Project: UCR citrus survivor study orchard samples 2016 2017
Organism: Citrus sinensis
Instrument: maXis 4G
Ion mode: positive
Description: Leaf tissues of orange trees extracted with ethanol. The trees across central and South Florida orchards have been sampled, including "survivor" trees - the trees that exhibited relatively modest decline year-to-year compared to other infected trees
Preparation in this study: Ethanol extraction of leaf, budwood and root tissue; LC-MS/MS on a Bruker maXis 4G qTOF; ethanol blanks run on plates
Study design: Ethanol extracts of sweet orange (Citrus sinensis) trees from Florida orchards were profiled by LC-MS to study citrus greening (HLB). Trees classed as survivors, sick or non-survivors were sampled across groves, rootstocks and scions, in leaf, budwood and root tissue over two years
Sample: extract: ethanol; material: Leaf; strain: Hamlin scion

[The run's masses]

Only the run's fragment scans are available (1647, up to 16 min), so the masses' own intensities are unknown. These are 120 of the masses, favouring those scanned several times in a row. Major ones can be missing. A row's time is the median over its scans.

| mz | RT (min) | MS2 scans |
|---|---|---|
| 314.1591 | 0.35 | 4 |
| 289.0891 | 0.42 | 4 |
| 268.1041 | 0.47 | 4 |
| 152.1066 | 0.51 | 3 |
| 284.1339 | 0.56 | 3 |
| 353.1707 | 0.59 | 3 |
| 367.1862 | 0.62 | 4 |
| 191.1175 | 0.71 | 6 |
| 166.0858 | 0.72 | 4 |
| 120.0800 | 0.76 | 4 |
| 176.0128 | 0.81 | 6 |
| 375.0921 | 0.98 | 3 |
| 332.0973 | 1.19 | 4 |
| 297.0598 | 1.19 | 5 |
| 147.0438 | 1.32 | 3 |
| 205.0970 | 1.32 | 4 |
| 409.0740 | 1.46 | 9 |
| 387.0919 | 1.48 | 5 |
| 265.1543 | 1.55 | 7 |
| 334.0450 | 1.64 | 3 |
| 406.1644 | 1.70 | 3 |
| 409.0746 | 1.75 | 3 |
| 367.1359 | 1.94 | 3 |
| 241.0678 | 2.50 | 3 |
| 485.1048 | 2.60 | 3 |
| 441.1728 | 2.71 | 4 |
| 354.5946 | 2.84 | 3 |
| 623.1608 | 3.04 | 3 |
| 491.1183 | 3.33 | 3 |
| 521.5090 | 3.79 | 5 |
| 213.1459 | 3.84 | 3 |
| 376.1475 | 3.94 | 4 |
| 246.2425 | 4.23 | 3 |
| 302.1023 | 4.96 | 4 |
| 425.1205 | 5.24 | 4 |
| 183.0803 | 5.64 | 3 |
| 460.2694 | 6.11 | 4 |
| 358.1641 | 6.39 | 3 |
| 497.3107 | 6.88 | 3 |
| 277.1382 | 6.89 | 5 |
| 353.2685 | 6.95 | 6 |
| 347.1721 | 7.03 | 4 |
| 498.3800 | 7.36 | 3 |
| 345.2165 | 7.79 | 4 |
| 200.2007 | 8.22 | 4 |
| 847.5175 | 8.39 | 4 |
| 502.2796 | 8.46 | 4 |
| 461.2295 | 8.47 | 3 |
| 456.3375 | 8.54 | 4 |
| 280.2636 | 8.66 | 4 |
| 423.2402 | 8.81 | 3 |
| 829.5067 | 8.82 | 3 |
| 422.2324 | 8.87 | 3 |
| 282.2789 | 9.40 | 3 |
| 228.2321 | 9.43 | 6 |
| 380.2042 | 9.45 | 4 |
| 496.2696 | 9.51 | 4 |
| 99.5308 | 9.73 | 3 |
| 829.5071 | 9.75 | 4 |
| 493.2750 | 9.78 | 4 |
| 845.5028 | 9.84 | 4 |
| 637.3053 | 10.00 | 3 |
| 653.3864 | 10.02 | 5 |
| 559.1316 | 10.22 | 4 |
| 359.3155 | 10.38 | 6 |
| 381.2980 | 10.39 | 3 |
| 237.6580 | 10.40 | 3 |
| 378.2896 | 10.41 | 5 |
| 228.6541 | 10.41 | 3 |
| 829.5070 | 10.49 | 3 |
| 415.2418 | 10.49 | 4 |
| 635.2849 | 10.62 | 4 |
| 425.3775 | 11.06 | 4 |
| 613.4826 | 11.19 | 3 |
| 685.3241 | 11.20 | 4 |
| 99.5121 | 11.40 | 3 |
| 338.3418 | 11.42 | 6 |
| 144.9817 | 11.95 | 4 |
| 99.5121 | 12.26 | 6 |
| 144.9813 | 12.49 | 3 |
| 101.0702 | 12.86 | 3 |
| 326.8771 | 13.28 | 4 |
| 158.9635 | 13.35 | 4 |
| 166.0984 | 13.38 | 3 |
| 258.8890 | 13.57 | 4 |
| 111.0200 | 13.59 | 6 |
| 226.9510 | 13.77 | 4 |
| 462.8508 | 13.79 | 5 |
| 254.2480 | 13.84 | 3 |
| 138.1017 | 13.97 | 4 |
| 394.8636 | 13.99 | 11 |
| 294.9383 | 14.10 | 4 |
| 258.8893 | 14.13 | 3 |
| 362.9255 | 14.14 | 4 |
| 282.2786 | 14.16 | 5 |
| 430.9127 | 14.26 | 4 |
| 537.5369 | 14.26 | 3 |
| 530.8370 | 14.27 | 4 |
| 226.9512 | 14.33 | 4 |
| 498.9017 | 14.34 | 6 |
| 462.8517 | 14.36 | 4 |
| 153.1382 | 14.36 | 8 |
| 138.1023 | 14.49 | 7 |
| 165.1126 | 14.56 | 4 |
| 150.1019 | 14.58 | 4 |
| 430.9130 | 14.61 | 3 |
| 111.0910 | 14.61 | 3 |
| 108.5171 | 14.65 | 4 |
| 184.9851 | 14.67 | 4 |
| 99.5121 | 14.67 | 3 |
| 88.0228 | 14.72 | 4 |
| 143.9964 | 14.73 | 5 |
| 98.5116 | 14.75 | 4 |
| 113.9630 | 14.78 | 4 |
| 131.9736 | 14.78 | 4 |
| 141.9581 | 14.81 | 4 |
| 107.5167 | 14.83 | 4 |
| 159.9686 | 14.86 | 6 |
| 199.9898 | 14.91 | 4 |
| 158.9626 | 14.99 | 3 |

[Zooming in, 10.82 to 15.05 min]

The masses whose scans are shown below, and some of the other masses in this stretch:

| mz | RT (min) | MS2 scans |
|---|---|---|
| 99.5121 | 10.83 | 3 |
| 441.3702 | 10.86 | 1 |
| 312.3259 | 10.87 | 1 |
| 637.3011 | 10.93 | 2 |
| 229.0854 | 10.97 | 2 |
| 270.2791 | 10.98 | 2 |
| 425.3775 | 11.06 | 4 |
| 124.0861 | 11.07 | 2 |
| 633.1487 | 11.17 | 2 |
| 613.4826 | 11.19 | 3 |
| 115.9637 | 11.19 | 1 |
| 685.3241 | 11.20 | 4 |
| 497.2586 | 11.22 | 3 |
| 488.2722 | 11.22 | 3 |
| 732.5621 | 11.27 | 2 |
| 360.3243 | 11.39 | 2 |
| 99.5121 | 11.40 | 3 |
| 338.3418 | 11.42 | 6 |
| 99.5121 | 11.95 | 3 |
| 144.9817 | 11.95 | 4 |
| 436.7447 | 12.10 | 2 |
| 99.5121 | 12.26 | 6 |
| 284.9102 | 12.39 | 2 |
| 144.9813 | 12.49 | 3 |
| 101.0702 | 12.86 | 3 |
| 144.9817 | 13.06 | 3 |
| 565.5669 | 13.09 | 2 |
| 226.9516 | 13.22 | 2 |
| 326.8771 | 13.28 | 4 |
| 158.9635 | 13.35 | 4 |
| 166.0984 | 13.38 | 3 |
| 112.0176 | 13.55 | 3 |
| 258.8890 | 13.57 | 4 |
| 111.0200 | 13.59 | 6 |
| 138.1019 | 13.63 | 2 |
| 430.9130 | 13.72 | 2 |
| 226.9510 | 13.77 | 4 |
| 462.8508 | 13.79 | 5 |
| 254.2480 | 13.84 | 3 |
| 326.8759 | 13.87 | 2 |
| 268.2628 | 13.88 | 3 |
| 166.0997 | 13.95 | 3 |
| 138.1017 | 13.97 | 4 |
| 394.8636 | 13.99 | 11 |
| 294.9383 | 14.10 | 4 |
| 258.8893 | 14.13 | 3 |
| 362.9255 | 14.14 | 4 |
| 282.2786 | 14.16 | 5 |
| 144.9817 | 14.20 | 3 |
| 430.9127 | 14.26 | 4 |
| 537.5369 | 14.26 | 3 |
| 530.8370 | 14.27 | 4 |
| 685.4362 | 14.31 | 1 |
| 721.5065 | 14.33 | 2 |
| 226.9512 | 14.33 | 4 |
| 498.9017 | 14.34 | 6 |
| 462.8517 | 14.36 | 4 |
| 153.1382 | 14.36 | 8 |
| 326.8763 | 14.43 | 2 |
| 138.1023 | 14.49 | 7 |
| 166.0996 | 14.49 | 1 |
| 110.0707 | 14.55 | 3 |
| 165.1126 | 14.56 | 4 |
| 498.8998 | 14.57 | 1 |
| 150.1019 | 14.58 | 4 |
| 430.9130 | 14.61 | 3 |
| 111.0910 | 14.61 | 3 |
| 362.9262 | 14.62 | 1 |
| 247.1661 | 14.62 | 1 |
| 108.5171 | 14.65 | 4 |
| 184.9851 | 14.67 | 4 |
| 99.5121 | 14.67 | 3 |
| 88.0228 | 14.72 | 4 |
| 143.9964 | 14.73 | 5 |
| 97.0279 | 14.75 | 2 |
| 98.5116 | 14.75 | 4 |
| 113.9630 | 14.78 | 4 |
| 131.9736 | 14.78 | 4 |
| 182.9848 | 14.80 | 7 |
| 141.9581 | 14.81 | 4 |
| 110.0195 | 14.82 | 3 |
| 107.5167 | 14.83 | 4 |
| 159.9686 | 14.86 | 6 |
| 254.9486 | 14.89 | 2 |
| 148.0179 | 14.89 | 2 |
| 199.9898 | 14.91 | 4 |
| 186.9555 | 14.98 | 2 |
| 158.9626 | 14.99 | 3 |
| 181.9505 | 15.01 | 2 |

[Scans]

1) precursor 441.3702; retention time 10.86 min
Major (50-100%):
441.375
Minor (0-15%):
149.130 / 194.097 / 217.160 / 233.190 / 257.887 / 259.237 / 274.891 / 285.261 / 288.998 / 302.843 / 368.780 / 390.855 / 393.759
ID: Best ion formula, uncertain: C30H49O2+. A better scan would help confirm this.

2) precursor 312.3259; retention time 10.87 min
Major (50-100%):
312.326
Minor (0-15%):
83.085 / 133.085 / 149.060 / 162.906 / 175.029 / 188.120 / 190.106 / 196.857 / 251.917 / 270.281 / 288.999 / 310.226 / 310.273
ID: Best ion formula, uncertain: C20H42NO+. A better scan would help confirm this.

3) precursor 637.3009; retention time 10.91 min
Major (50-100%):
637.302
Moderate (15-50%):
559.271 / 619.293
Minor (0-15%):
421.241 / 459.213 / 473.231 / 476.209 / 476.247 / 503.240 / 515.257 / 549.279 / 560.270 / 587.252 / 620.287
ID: Best ion formula, uncertain: C37H41N4O6+. A better scan would help confirm this.
Fragment ions: 619.293 C37H39N4O5+ (loss of H2O); 560.270 C32H38N3O6+ (loss of C5H3N); 559.271 C35H35N4O3+ (loss of C2H6O3)

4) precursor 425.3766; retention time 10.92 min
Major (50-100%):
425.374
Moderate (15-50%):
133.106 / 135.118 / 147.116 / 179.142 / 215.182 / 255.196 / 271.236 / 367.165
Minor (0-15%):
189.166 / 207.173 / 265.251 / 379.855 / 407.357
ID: Ion formula C30H49O+; adduct and structure open. A better scan would help confirm this. Some main peaks are unassigned, so the spectrum may be mixed.

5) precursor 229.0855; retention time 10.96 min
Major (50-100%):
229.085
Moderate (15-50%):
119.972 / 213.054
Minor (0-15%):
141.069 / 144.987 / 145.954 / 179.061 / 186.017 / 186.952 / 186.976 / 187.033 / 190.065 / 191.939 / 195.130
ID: Ion formula C14H13O3+; adduct and structure open. A better scan would help confirm this.

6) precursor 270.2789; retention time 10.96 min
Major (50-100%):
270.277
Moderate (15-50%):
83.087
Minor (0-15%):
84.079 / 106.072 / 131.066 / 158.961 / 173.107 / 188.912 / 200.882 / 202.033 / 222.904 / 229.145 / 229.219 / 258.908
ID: Best ion formula, uncertain: C17H36NO+. A better scan would help confirm this.

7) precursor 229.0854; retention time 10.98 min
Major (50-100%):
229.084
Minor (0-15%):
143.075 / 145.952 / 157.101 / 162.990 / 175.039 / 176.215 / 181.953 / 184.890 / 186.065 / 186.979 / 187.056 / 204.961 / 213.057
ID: Ion formula C14H13O3+; adduct and structure open. A better scan would help confirm this.

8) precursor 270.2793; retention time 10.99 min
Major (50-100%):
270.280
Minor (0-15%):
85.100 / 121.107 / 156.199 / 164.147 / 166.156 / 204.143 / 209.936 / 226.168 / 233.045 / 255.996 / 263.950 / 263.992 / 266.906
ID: Best ion formula, uncertain: C17H36NO+. A better scan would help confirm this.

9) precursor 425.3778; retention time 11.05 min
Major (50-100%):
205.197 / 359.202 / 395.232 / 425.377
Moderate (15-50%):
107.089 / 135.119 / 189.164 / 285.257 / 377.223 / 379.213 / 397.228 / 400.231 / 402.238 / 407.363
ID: Best ion formula, uncertain: C30H49O+. Some main peaks are unassigned, so the spectrum may be mixed.

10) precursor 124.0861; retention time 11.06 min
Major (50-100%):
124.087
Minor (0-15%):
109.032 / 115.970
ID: Best ion formula, uncertain: C6H10N3+. A better scan would help confirm this.

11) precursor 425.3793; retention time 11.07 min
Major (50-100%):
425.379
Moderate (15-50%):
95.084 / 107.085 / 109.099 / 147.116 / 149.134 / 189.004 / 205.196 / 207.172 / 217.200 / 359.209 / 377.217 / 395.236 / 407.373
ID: Best ion formula, uncertain: C30H49O+. Some main peaks are unassigned, so the spectrum may be mixed.

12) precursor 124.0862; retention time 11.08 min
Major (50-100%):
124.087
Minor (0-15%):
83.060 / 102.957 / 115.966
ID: Ion formula C6H10N3+; adduct and structure open. A better scan would help confirm this.

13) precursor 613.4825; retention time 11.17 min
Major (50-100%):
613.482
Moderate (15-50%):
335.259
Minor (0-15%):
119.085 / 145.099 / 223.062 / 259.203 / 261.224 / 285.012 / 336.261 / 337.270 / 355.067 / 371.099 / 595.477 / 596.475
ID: Likely formula C39H64O5 ([M+H]+, ion C39H65O5+).

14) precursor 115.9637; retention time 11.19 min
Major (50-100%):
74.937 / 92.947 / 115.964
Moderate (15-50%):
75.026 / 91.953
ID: Likely inorganic or metal-containing ion. A better scan would help confirm this.

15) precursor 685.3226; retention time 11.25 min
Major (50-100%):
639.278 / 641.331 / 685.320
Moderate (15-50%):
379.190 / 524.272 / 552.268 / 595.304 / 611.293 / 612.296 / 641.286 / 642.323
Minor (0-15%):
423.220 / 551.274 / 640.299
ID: Mass differences fit CO2 to 641.331, CH3NO to 640.299, C2H6O to 639.278. No confident formula. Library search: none.

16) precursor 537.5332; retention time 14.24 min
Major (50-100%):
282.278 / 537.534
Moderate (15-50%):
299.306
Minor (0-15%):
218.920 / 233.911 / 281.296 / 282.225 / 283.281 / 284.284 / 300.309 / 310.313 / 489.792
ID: [M+H]+ of C34H68N2O2; a weak lead is N-[2-(hexadecanoylamino)ethyl]hexadecanamide, CCCCCCCCCCCCCCCC(=O)NCCNC(=O)CCCCCCCCCCCCCCC or something close to it.
Fragment ions: 537.534 precursor; 299.306 C18H39N2O+; 282.278 C18H36NO+; 281.296 C18H37N2+

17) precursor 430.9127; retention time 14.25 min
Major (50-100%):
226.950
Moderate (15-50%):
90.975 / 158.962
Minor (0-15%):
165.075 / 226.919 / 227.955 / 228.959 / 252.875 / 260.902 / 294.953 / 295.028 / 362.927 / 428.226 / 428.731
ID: Likely salt cluster ion. A better scan would help confirm this.

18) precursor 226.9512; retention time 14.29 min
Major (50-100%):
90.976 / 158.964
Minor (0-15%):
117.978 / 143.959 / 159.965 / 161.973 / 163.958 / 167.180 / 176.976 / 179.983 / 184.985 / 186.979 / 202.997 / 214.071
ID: Likely salt cluster ion.

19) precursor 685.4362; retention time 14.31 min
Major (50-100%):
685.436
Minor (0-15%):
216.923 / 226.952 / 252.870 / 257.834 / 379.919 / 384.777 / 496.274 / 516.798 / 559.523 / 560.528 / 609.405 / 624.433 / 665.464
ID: Ion formula C42H63NaO4P+; adduct and structure open. Another ion of the same compound would help confirm this.

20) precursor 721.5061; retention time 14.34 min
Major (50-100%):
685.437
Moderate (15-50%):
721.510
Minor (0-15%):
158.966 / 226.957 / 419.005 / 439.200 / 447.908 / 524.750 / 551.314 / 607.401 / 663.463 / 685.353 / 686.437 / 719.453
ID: Best ion formula, uncertain: C44H70N2O4P+. Another ion of the same compound would help confirm this. Some main peaks are unassigned, so the spectrum may be mixed.

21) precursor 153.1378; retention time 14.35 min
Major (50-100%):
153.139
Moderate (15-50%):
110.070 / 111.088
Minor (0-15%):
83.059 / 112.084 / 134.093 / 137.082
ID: Ion formula C9H17N2+; adduct and structure open. A better scan would help confirm this.

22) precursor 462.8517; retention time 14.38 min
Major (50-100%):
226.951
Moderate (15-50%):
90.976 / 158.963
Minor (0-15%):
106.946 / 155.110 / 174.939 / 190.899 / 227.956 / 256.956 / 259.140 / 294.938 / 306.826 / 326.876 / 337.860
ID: Likely inorganic or metal-containing ion.

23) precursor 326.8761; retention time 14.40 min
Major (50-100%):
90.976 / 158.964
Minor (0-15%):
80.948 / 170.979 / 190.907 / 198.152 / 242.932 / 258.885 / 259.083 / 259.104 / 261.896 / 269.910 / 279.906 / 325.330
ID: Likely inorganic or metal-containing ion.

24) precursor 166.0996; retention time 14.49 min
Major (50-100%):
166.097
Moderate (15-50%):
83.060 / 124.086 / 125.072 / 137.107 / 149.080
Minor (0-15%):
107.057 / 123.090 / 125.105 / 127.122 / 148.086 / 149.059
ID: Low-mass fragments fit 125.072 C6H9N2O+. No confident formula. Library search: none.

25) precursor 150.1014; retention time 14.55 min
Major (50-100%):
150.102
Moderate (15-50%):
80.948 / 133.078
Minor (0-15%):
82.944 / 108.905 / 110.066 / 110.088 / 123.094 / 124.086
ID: Best ion formula, uncertain: C8H12N3+. A better scan would help confirm this.

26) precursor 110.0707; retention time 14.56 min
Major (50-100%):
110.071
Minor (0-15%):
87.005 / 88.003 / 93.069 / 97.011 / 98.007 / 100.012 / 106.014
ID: Likely formula C5H7N3 ([M+H]+, ion C5H8N3+).

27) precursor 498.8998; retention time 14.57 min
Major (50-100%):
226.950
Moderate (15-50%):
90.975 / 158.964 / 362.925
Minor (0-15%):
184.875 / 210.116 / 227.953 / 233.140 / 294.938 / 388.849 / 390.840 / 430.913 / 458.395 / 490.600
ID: Likely salt cluster ion.

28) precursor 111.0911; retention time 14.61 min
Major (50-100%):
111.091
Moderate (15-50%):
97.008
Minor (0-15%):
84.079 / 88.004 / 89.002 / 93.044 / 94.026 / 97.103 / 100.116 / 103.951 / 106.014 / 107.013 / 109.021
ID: Best ion formula, uncertain: C6H11N2+. A better scan would help confirm this.

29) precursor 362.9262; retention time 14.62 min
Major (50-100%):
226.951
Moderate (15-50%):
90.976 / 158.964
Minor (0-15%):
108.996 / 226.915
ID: Likely salt cluster ion.

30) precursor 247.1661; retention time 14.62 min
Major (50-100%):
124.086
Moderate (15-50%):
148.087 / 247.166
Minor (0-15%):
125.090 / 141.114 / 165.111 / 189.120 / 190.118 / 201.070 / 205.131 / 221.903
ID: Best ion formula, uncertain: C12H19N6+.
Fragment ions: 247.166 precursor; 148.087 C8H10N3+ (loss of C4H9N3); 124.086 C6H10N3+ (loss of C6H9N3)

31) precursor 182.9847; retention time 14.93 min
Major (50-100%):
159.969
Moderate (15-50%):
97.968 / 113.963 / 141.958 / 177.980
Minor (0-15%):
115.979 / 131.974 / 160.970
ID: Likely inorganic or metal-containing ion.

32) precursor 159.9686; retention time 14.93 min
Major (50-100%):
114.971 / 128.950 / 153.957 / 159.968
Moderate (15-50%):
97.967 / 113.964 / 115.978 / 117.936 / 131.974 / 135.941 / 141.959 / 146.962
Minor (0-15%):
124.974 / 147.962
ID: Likely inorganic or metal-containing ion.

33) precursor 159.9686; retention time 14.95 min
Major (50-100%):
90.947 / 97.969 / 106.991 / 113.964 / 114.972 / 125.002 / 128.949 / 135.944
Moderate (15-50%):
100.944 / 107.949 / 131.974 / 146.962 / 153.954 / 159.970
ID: Likely inorganic or metal-containing ion.

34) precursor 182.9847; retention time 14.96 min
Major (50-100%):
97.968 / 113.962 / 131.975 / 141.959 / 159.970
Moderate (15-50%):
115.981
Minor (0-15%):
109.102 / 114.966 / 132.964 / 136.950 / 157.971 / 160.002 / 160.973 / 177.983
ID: Likely inorganic or metal-containing ion.

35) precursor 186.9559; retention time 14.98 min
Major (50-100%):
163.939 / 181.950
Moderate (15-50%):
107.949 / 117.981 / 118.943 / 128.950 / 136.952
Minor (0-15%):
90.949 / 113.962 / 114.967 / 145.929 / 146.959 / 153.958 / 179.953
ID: Likely inorganic or metal-containing ion. A better scan would help confirm this.

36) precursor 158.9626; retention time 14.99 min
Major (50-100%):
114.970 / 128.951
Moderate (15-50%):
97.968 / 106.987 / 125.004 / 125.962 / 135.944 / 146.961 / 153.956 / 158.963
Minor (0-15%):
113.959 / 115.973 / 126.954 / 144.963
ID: Likely salt cluster ion.

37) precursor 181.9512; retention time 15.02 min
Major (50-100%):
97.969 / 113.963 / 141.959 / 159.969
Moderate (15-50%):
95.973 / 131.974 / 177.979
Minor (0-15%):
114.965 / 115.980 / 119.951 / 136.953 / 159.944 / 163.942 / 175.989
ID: Likely inorganic or metal-containing ion.

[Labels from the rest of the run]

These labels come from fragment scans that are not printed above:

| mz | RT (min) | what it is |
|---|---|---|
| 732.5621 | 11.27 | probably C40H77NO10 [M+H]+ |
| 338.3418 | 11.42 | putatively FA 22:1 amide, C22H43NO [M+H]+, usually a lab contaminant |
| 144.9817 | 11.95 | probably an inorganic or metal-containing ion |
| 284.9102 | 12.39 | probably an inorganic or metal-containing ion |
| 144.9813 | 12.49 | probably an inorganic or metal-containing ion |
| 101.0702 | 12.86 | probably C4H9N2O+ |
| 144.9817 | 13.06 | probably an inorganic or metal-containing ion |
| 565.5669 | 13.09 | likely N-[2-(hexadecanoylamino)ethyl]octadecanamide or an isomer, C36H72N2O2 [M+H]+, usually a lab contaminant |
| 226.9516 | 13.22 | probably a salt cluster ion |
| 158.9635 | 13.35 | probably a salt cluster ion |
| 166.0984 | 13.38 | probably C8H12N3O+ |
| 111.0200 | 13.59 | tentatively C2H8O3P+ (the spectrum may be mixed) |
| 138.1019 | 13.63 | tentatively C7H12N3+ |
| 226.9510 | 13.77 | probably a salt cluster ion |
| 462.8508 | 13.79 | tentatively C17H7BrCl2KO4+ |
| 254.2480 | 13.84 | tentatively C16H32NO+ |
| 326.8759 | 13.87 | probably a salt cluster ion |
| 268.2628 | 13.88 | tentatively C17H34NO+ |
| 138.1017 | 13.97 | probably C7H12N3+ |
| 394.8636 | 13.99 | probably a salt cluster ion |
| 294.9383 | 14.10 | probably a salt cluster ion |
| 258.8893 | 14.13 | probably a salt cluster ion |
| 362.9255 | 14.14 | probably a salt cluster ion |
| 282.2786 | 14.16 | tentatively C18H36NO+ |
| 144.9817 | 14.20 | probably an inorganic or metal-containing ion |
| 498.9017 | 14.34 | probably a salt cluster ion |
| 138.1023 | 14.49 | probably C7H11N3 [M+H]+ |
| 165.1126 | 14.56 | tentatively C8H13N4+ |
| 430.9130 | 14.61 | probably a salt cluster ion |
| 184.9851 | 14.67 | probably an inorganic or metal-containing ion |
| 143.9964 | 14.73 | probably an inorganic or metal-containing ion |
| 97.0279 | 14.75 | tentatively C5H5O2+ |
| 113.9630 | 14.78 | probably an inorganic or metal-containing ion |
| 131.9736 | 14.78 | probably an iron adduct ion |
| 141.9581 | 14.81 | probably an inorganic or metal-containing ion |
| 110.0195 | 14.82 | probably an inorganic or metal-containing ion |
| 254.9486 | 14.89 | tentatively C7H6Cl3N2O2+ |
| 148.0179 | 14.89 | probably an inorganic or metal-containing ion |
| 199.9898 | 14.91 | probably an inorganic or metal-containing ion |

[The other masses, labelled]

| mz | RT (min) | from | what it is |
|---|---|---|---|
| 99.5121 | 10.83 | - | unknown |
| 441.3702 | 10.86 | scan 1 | tentatively C30H49O2+ |
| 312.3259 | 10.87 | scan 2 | tentatively C20H42NO+ |
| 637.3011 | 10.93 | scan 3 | tentatively C37H41N4O6+ |
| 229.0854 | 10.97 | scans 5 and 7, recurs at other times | probably C14H13O3+ (perhaps background, or a peak's tail) |
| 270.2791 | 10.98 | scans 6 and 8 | tentatively C17H36NO+ |
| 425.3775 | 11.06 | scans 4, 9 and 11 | probably C30H49O+ (the spectrum may be mixed) |
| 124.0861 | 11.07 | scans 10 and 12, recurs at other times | tentatively C6H10N3+ (perhaps background, or a peak's tail) |
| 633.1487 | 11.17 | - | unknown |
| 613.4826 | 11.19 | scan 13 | probably C39H64O5 [M+H]+ |
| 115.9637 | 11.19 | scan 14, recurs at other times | probably an inorganic or metal-containing ion (perhaps background, or a peak's tail) |
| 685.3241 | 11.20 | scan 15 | unknown |
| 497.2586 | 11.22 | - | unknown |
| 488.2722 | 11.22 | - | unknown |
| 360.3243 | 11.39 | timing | probably [M+Na]+ of the molecule that gives 338.3418 (putatively FA 22:1 amide), usually a lab contaminant |
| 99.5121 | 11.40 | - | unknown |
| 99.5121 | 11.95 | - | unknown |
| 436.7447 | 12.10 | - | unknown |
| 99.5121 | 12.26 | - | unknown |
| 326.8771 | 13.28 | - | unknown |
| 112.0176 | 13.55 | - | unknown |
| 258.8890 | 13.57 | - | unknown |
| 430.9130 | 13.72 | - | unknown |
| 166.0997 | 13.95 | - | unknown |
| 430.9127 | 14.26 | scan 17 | probably a salt cluster ion |
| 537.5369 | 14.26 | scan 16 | tentatively N-[2-(hexadecanoylamino)ethyl]hexadecanamide or an isomer, C34H68N2O2 [M+H]+, usually a lab contaminant |
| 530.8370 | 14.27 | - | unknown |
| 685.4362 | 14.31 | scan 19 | probably C42H63NaO4P+ |
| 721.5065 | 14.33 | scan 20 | tentatively C44H70N2O4P+ (the spectrum may be mixed) |
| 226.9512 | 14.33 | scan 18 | probably a salt cluster ion |
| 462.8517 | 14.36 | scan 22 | probably an inorganic or metal-containing ion |
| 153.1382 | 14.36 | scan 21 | probably C9H17N2+ |
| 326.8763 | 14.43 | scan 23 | probably an inorganic or metal-containing ion |
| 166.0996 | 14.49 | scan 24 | unknown |
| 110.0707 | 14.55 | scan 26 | probably C5H7N3 [M+H]+ |
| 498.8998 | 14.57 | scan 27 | probably a salt cluster ion |
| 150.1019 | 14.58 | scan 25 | tentatively C8H12N3+ |
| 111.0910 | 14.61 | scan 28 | tentatively C6H11N2+ |
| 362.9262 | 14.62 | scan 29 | probably a salt cluster ion |
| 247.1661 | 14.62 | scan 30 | tentatively C12H19N6+ |
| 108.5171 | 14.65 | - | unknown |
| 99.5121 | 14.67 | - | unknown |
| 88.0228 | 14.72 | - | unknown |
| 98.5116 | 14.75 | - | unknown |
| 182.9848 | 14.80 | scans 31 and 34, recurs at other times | probably an inorganic or metal-containing ion (perhaps background, or a peak's tail) |
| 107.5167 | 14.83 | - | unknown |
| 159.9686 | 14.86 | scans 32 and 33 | probably an inorganic or metal-containing ion |
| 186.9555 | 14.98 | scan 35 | probably an inorganic or metal-containing ion |
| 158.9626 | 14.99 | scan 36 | probably a salt cluster ion |
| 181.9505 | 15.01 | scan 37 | probably an inorganic or metal-containing ion |

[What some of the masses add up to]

- At 11.42 min, 2 masses probably come from one molecule, putatively FA 22:1 amide (C22H43NO), usually a lab contaminant: 338.3418 [M+H]+ and 360.3243 [M+Na]+.